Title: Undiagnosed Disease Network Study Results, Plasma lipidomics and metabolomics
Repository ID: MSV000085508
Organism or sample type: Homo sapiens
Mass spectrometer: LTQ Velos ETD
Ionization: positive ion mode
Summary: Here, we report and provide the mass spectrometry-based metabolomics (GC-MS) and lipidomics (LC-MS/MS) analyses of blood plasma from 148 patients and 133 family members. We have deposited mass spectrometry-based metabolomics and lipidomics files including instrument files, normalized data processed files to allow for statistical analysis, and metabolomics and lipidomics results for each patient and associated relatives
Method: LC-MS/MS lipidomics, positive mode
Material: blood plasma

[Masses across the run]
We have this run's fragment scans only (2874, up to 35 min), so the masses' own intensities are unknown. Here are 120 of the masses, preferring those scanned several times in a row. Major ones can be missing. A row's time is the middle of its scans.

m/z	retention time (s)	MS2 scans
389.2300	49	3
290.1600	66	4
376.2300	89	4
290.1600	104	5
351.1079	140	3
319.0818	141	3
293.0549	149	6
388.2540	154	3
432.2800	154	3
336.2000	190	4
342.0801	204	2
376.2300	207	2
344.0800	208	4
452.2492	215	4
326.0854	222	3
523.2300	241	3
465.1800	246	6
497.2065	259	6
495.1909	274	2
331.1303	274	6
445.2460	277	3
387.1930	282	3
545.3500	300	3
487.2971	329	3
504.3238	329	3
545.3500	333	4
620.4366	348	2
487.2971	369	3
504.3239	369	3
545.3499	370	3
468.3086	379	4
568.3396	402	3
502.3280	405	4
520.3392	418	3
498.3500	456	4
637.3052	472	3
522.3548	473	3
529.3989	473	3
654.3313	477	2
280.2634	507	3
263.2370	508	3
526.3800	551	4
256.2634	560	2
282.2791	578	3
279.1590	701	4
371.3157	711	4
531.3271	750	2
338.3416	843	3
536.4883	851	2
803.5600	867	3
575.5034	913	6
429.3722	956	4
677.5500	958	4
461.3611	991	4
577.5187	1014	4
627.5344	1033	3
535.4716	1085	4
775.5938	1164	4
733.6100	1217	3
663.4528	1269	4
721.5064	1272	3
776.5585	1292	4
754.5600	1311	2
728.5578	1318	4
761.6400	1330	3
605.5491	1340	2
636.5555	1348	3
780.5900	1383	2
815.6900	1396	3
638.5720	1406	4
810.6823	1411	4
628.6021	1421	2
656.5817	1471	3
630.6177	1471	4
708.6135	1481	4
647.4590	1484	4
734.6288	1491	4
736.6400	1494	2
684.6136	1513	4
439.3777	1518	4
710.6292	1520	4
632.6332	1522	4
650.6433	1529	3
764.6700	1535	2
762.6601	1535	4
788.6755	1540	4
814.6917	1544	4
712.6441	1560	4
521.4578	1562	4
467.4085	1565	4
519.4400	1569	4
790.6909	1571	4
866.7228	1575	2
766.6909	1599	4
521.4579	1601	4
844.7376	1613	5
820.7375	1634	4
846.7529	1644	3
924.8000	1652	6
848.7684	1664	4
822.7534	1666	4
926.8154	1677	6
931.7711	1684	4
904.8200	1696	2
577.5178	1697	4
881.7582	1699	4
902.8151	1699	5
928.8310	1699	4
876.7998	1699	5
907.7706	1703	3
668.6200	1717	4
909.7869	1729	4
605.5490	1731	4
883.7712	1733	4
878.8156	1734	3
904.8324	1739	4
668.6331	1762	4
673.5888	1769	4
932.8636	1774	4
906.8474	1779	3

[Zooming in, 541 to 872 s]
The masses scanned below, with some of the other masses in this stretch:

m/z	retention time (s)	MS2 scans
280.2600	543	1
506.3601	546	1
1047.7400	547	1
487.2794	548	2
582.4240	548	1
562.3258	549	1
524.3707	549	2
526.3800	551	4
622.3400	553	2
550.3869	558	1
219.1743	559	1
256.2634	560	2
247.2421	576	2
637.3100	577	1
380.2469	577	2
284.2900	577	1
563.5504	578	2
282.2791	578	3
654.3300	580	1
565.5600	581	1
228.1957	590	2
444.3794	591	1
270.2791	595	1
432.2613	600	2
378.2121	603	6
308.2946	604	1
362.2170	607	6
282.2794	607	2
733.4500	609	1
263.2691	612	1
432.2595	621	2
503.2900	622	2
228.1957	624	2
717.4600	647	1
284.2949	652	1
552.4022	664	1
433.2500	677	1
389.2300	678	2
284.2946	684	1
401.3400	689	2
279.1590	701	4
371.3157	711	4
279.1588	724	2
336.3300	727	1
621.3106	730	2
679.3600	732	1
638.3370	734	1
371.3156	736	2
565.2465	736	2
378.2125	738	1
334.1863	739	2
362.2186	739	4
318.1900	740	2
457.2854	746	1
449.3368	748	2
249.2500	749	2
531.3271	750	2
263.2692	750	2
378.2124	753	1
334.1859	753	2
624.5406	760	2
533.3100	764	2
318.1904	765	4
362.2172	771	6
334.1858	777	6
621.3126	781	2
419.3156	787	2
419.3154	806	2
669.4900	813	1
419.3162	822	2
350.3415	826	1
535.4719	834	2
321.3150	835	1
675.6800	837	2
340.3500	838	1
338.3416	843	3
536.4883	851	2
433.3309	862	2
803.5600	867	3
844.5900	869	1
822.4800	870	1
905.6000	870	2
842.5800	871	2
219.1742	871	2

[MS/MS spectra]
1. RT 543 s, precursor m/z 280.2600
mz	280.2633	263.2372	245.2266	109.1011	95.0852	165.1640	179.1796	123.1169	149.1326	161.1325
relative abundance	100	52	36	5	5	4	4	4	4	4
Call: No annotation.

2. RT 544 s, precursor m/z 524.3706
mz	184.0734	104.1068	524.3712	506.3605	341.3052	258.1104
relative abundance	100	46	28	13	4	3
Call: LPC 18:0, C26H54NO7P, [M+H]+; lysophosphatidylcholine by its class-specific fragments.
Assigned peaks:
104.1068: C5H14NO+
184.0734: C5H15NO4P+
506.3605: C26H53NO6P+
524.3712: precursor

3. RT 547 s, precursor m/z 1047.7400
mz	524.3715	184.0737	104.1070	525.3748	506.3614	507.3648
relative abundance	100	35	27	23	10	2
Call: Composition C52H109N2O14P2+; not identified further. Much of the strong signal is not assigned to this ion.

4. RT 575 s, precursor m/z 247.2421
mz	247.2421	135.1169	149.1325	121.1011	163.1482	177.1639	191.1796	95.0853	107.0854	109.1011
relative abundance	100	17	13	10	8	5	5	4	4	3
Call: Composition C18H31+; not identified further.
Assigned peaks:
95.0853: C7H11+
107.0854: C8H11+
109.1011: C8H13+
121.1011: C9H13+
135.1169: C10H15+
149.1325: C11H17+
163.1482: C12H19+
177.1639: C13H21+
191.1796: C14H23+
247.2421: precursor

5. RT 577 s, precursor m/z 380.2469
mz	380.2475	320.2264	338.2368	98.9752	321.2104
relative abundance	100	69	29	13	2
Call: Neutral losses: C2H2O to 338.2368, C2H4O2 to 320.2264.

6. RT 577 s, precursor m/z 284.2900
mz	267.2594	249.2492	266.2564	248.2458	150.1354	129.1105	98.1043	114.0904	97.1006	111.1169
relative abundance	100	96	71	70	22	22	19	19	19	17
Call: No annotation.

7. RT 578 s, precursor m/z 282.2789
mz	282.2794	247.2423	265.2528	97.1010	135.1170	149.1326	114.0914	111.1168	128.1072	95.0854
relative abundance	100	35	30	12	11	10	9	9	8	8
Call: Composition C18H36NO+; not identified further. Class: Fatty Acyls.
Assigned peaks:
95.0854: C7H11+
97.1010: C7H13+
111.1168: C8H15+
114.0914: C6H12NO+
128.1072: C7H14NO+
135.1170: C10H15+
149.1326: C11H17+
247.2423: C18H31+
265.2528: C18H33O+
282.2794: precursor

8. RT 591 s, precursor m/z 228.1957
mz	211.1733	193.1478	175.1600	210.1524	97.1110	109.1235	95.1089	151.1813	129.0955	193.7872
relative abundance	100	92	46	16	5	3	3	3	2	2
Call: Best ion formula, uncertain: C13H26NO2+. Much of the strong signal is not assigned to this ion.

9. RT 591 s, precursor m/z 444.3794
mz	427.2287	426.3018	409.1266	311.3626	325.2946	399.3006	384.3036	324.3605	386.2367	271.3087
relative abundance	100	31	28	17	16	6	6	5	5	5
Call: Best ion formula, uncertain: C24H50N3O4+. This scan alone may not settle the call. Much of the strong signal is not assigned to this ion.

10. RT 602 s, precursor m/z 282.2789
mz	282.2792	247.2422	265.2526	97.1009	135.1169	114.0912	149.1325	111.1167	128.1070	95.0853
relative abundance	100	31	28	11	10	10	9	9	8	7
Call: A weak lead: FA 18:1 amide, C18H35NO, [M+H]+.
Assigned peaks:
95.0853: C7H11+
97.1009: C7H13+
111.1167: C8H15+
114.0912: C6H12NO+
128.1070: C7H14NO+
135.1169: C10H15+
149.1325: C11H17+
247.2422: C18H31+
265.2526: C18H33O+
282.2792: precursor

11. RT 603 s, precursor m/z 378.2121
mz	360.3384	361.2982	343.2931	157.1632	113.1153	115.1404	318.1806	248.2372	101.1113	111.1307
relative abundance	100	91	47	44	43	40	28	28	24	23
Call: Best ion formula, uncertain: C17H32NO8+. This scan alone may not settle the call. Much of the strong signal is not assigned to this ion.

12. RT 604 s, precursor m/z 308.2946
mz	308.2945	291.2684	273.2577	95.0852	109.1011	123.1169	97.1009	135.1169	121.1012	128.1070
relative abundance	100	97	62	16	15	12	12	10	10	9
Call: Composition C20H38NO+; not identified further.
Assigned peaks:
95.0852: C7H11+
97.1009: C7H13+
109.1011: C8H13+
121.1012: C9H13+
123.1169: C9H15+
128.1070: C7H14NO+
135.1169: C10H15+
273.2577: C20H33+
291.2684: C20H35O+
308.2945: precursor

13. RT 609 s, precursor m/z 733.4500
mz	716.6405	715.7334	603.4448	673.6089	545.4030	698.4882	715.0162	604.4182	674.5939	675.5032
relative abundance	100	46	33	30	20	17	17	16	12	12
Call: Best ion formula, uncertain: C41H65O11+. Much of the strong signal is not assigned to this ion.

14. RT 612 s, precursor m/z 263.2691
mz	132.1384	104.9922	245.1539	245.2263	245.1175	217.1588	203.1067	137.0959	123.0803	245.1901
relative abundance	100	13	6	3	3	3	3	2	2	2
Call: Best ion formula, uncertain: C14H35N2O2+.
Assigned peaks:
132.1384: C7H18NO+

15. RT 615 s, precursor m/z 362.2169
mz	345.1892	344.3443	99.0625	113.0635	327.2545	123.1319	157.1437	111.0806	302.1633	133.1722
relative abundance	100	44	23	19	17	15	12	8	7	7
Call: Composition C17H32NO7+; not identified further. This scan alone may not settle the call. Much of the strong signal is not assigned to this ion.

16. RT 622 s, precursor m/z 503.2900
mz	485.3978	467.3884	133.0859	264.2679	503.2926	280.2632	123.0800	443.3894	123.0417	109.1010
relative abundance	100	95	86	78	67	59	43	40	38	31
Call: Fragments with one fitting formula: 133.0859 C6H13O3+, 109.1010 C8H13+.

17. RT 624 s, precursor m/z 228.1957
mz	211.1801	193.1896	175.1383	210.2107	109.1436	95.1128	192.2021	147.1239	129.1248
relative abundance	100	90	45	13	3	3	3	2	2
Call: Best ion formula, uncertain: C13H26NO2+. Much of the strong signal is not assigned to this ion.

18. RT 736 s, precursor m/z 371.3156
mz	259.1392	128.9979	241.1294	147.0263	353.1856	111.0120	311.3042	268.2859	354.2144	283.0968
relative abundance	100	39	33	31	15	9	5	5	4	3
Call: Composition C22H43O4+; not identified further. This scan alone may not settle the call. Much of the strong signal is not assigned to this ion.

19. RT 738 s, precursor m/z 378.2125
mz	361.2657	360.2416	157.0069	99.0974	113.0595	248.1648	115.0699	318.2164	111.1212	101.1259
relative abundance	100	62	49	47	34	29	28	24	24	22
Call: Fragments with one fitting formula: 113.0595 C6H9O2+.

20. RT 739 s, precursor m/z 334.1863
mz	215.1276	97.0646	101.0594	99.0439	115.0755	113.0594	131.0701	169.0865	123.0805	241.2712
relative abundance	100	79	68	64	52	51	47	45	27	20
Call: Best ion formula, uncertain: C15H28NO7+. This spectrum alone may not be enough to confirm it.
Assigned peaks:
97.0646: C6H9O+
99.0439: C5H7O2+
101.0594: C5H9O2+
113.0594: C6H9O2+
115.0755: C6H11O2+
123.0805: C8H11O+
131.0701: C6H11O3+
169.0865: C9H13O3+
215.1276: C11H19O4+

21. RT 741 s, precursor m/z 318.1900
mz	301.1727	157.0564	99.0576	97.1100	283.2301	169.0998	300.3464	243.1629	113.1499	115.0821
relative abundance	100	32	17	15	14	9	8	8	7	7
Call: Composition C15H28NO6+; not identified further. This scan alone may not settle the call. Much of the strong signal is not assigned to this ion.

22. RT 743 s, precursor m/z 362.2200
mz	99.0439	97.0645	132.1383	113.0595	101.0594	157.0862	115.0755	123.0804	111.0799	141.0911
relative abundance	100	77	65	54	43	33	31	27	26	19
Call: Fragments with one fitting formula: 157.0862 C8H13O3+, 141.0911 C8H13O2+, 132.1383 C7H18NO+, 123.0804 C8H11O+, 115.0755 C6H11O2+, 113.0595 C6H9O2+, 101.0594 C5H9O2+, 99.0439 C5H7O2+, 97.0645 C6H9O+.

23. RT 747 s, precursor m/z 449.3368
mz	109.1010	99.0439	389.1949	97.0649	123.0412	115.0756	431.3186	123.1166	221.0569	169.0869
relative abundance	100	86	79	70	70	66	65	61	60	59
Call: Best ion formula, uncertain: C26H45N2O4+.

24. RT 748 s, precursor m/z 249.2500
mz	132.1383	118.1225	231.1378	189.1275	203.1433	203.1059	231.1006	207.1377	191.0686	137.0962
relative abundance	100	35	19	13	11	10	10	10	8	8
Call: Unknown.

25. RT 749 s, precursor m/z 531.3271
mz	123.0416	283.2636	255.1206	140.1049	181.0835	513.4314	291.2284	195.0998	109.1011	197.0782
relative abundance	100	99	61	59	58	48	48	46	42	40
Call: Fragments with one fitting formula: 109.1011 C8H13+.

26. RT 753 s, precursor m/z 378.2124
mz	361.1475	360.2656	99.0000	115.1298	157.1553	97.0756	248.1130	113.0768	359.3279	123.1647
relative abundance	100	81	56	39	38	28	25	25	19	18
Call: Best ion formula, uncertain: C17H32NO8+. This scan alone may not settle the call. Much of the strong signal is not assigned to this ion.

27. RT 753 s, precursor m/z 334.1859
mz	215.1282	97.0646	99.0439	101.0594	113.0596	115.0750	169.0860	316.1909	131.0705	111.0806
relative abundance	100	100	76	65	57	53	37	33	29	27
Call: Best ion formula, uncertain: C15H28NO7+. This spectrum alone may not be enough to confirm it.
Assigned peaks:
97.0646: C6H9O+
99.0439: C5H7O2+
101.0594: C5H9O2+
111.0806: C7H11O+
113.0596: C6H9O2+
115.0750: C6H11O2+
131.0705: C6H11O3+
169.0860: C9H13O3+
215.1282: C11H19O4+

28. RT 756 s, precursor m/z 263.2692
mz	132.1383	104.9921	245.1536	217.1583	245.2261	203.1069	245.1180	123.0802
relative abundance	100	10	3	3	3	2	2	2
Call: Best ion formula, uncertain: C14H35N2O2+.
Assigned peaks:
132.1383: C7H18NO+

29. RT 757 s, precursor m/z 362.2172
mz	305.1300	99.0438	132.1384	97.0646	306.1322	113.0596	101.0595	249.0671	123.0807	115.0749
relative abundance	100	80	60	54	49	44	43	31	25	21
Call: Composition C17H32NO7+; not identified further. This scan alone may not settle the call.
Assigned peaks:
97.0646: C6H9O+
99.0438: C5H7O2+
101.0595: C5H9O2+
113.0596: C6H9O2+
115.0749: C6H11O2+
123.0807: C8H11O+

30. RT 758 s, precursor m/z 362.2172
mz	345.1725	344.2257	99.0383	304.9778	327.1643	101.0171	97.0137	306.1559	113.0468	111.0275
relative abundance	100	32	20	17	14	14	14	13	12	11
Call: Composition C17H32NO7+; not identified further. This scan alone may not settle the call. Much of the strong signal is not assigned to this ion.

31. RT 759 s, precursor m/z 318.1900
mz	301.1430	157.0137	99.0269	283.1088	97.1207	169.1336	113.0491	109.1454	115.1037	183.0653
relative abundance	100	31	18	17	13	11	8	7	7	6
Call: Composition C15H28NO6+; not identified further. This scan alone may not settle the call. Much of the strong signal is not assigned to this ion.

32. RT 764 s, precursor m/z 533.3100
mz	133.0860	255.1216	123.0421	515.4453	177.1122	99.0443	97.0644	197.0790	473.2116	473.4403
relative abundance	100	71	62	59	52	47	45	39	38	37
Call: Best ion formula, uncertain: C30H45O8+.

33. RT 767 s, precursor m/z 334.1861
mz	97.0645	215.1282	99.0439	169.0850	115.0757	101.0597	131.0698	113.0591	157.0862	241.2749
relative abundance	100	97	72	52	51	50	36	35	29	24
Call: Best ion formula, uncertain: C15H28NO7+. This spectrum alone may not be enough to confirm it.
Assigned peaks:
97.0645: C6H9O+
99.0439: C5H7O2+
101.0597: C5H9O2+
113.0591: C6H9O2+
115.0757: C6H11O2+
131.0698: C6H11O3+
157.0862: C8H13O3+
169.0850: C9H13O3+
215.1282: C11H19O4+

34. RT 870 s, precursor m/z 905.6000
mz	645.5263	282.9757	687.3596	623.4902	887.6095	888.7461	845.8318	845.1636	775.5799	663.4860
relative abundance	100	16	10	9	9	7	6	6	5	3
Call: A weak lead: PS 44:8, C50H82NO10P, [M+NH4]+.

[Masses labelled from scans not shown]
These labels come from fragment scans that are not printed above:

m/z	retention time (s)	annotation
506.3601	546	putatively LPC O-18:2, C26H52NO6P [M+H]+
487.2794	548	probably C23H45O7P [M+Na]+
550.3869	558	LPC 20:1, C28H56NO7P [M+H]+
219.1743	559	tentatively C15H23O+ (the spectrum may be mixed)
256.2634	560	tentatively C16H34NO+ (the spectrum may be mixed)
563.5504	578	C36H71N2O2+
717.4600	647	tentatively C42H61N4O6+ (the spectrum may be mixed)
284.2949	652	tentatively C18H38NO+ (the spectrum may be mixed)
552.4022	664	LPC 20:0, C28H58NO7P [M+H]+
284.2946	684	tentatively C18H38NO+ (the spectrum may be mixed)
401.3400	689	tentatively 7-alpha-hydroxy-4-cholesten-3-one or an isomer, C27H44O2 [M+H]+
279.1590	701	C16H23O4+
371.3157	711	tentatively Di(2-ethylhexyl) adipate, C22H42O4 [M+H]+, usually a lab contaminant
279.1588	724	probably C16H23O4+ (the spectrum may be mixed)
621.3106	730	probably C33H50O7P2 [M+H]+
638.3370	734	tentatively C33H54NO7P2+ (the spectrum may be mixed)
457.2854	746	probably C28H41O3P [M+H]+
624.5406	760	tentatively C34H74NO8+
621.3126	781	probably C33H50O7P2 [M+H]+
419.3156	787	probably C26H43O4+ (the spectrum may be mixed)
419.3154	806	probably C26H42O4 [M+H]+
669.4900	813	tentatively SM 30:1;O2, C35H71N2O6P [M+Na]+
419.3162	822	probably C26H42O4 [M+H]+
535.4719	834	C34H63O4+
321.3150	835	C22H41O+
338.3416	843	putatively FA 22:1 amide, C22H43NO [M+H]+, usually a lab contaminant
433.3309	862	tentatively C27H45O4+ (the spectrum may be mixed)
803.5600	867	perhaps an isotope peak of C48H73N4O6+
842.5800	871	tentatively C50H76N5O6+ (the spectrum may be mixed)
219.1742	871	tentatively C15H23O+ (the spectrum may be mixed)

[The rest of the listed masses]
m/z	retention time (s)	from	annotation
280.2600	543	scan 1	no label
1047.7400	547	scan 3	probably C52H109N2O14P2+ (the spectrum may be mixed)
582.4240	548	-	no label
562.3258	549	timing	probably [M+K]+ of the molecule that gives 524.3707 (LPC 18:0)
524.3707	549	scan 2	LPC 18:0, C26H54NO7P [M+H]+
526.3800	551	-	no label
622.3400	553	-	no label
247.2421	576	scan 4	C18H31+
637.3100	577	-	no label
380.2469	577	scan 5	no label
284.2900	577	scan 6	no label
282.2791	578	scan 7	C18H36NO+
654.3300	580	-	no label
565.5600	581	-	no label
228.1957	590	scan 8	tentatively C13H26NO2+ (the spectrum may be mixed)
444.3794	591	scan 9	tentatively C24H50N3O4+ (the spectrum may be mixed)
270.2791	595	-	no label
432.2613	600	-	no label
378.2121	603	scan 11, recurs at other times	tentatively C17H32NO8+ (the spectrum may be mixed) (perhaps background, or a peak's tail)
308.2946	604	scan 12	C20H38NO+
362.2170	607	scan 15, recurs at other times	probably C17H32NO7+ (the spectrum may be mixed) (perhaps background, or a peak's tail)
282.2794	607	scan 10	tentatively FA 18:1 amide, C18H35NO [M+H]+, usually a lab contaminant
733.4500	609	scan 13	tentatively C41H65O11+ (the spectrum may be mixed)
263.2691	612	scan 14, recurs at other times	tentatively C14H35N2O2+ (perhaps background, or a peak's tail)
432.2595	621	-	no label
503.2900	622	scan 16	no label
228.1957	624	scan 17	tentatively C13H26NO2+ (the spectrum may be mixed)
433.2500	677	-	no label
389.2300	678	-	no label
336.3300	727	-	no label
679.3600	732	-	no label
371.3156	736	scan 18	probably C22H43O4+ (the spectrum may be mixed)
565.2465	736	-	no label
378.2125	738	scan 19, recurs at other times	no label (perhaps background, or a peak's tail)
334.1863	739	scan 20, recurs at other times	tentatively C15H28NO7+ (perhaps background, or a peak's tail)
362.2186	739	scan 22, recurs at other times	no label (perhaps background, or a peak's tail)
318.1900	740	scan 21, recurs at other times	probably C15H28NO6+ (the spectrum may be mixed) (perhaps background, or a peak's tail)
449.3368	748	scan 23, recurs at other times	tentatively C26H45N2O4+ (perhaps background, or a peak's tail)
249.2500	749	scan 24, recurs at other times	no label (perhaps background, or a peak's tail)
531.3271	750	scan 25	no label
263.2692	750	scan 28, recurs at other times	tentatively C14H35N2O2+ (perhaps background, or a peak's tail)
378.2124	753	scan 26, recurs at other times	tentatively C17H32NO8+ (the spectrum may be mixed) (perhaps background, or a peak's tail)
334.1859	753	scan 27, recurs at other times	tentatively C15H28NO7+ (perhaps background, or a peak's tail)
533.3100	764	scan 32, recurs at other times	tentatively C30H45O8+ (perhaps background, or a peak's tail)
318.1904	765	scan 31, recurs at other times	probably C15H28NO6+ (the spectrum may be mixed) (perhaps background, or a peak's tail)
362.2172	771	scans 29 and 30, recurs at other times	probably C17H32NO7+ (perhaps background, or a peak's tail)
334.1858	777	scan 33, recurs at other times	tentatively C15H28NO7+ (perhaps background, or a peak's tail)
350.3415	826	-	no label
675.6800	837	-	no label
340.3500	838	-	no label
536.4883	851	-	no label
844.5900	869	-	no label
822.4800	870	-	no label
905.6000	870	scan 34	tentatively PS 44:8, C50H82NO10P [M+NH4]+

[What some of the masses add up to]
- At 549 s, 2 masses probably come from one molecule, LPC 18:0 (C26H54NO7P): 524.3707 [M+H]+ and 562.3258 [M+K]+.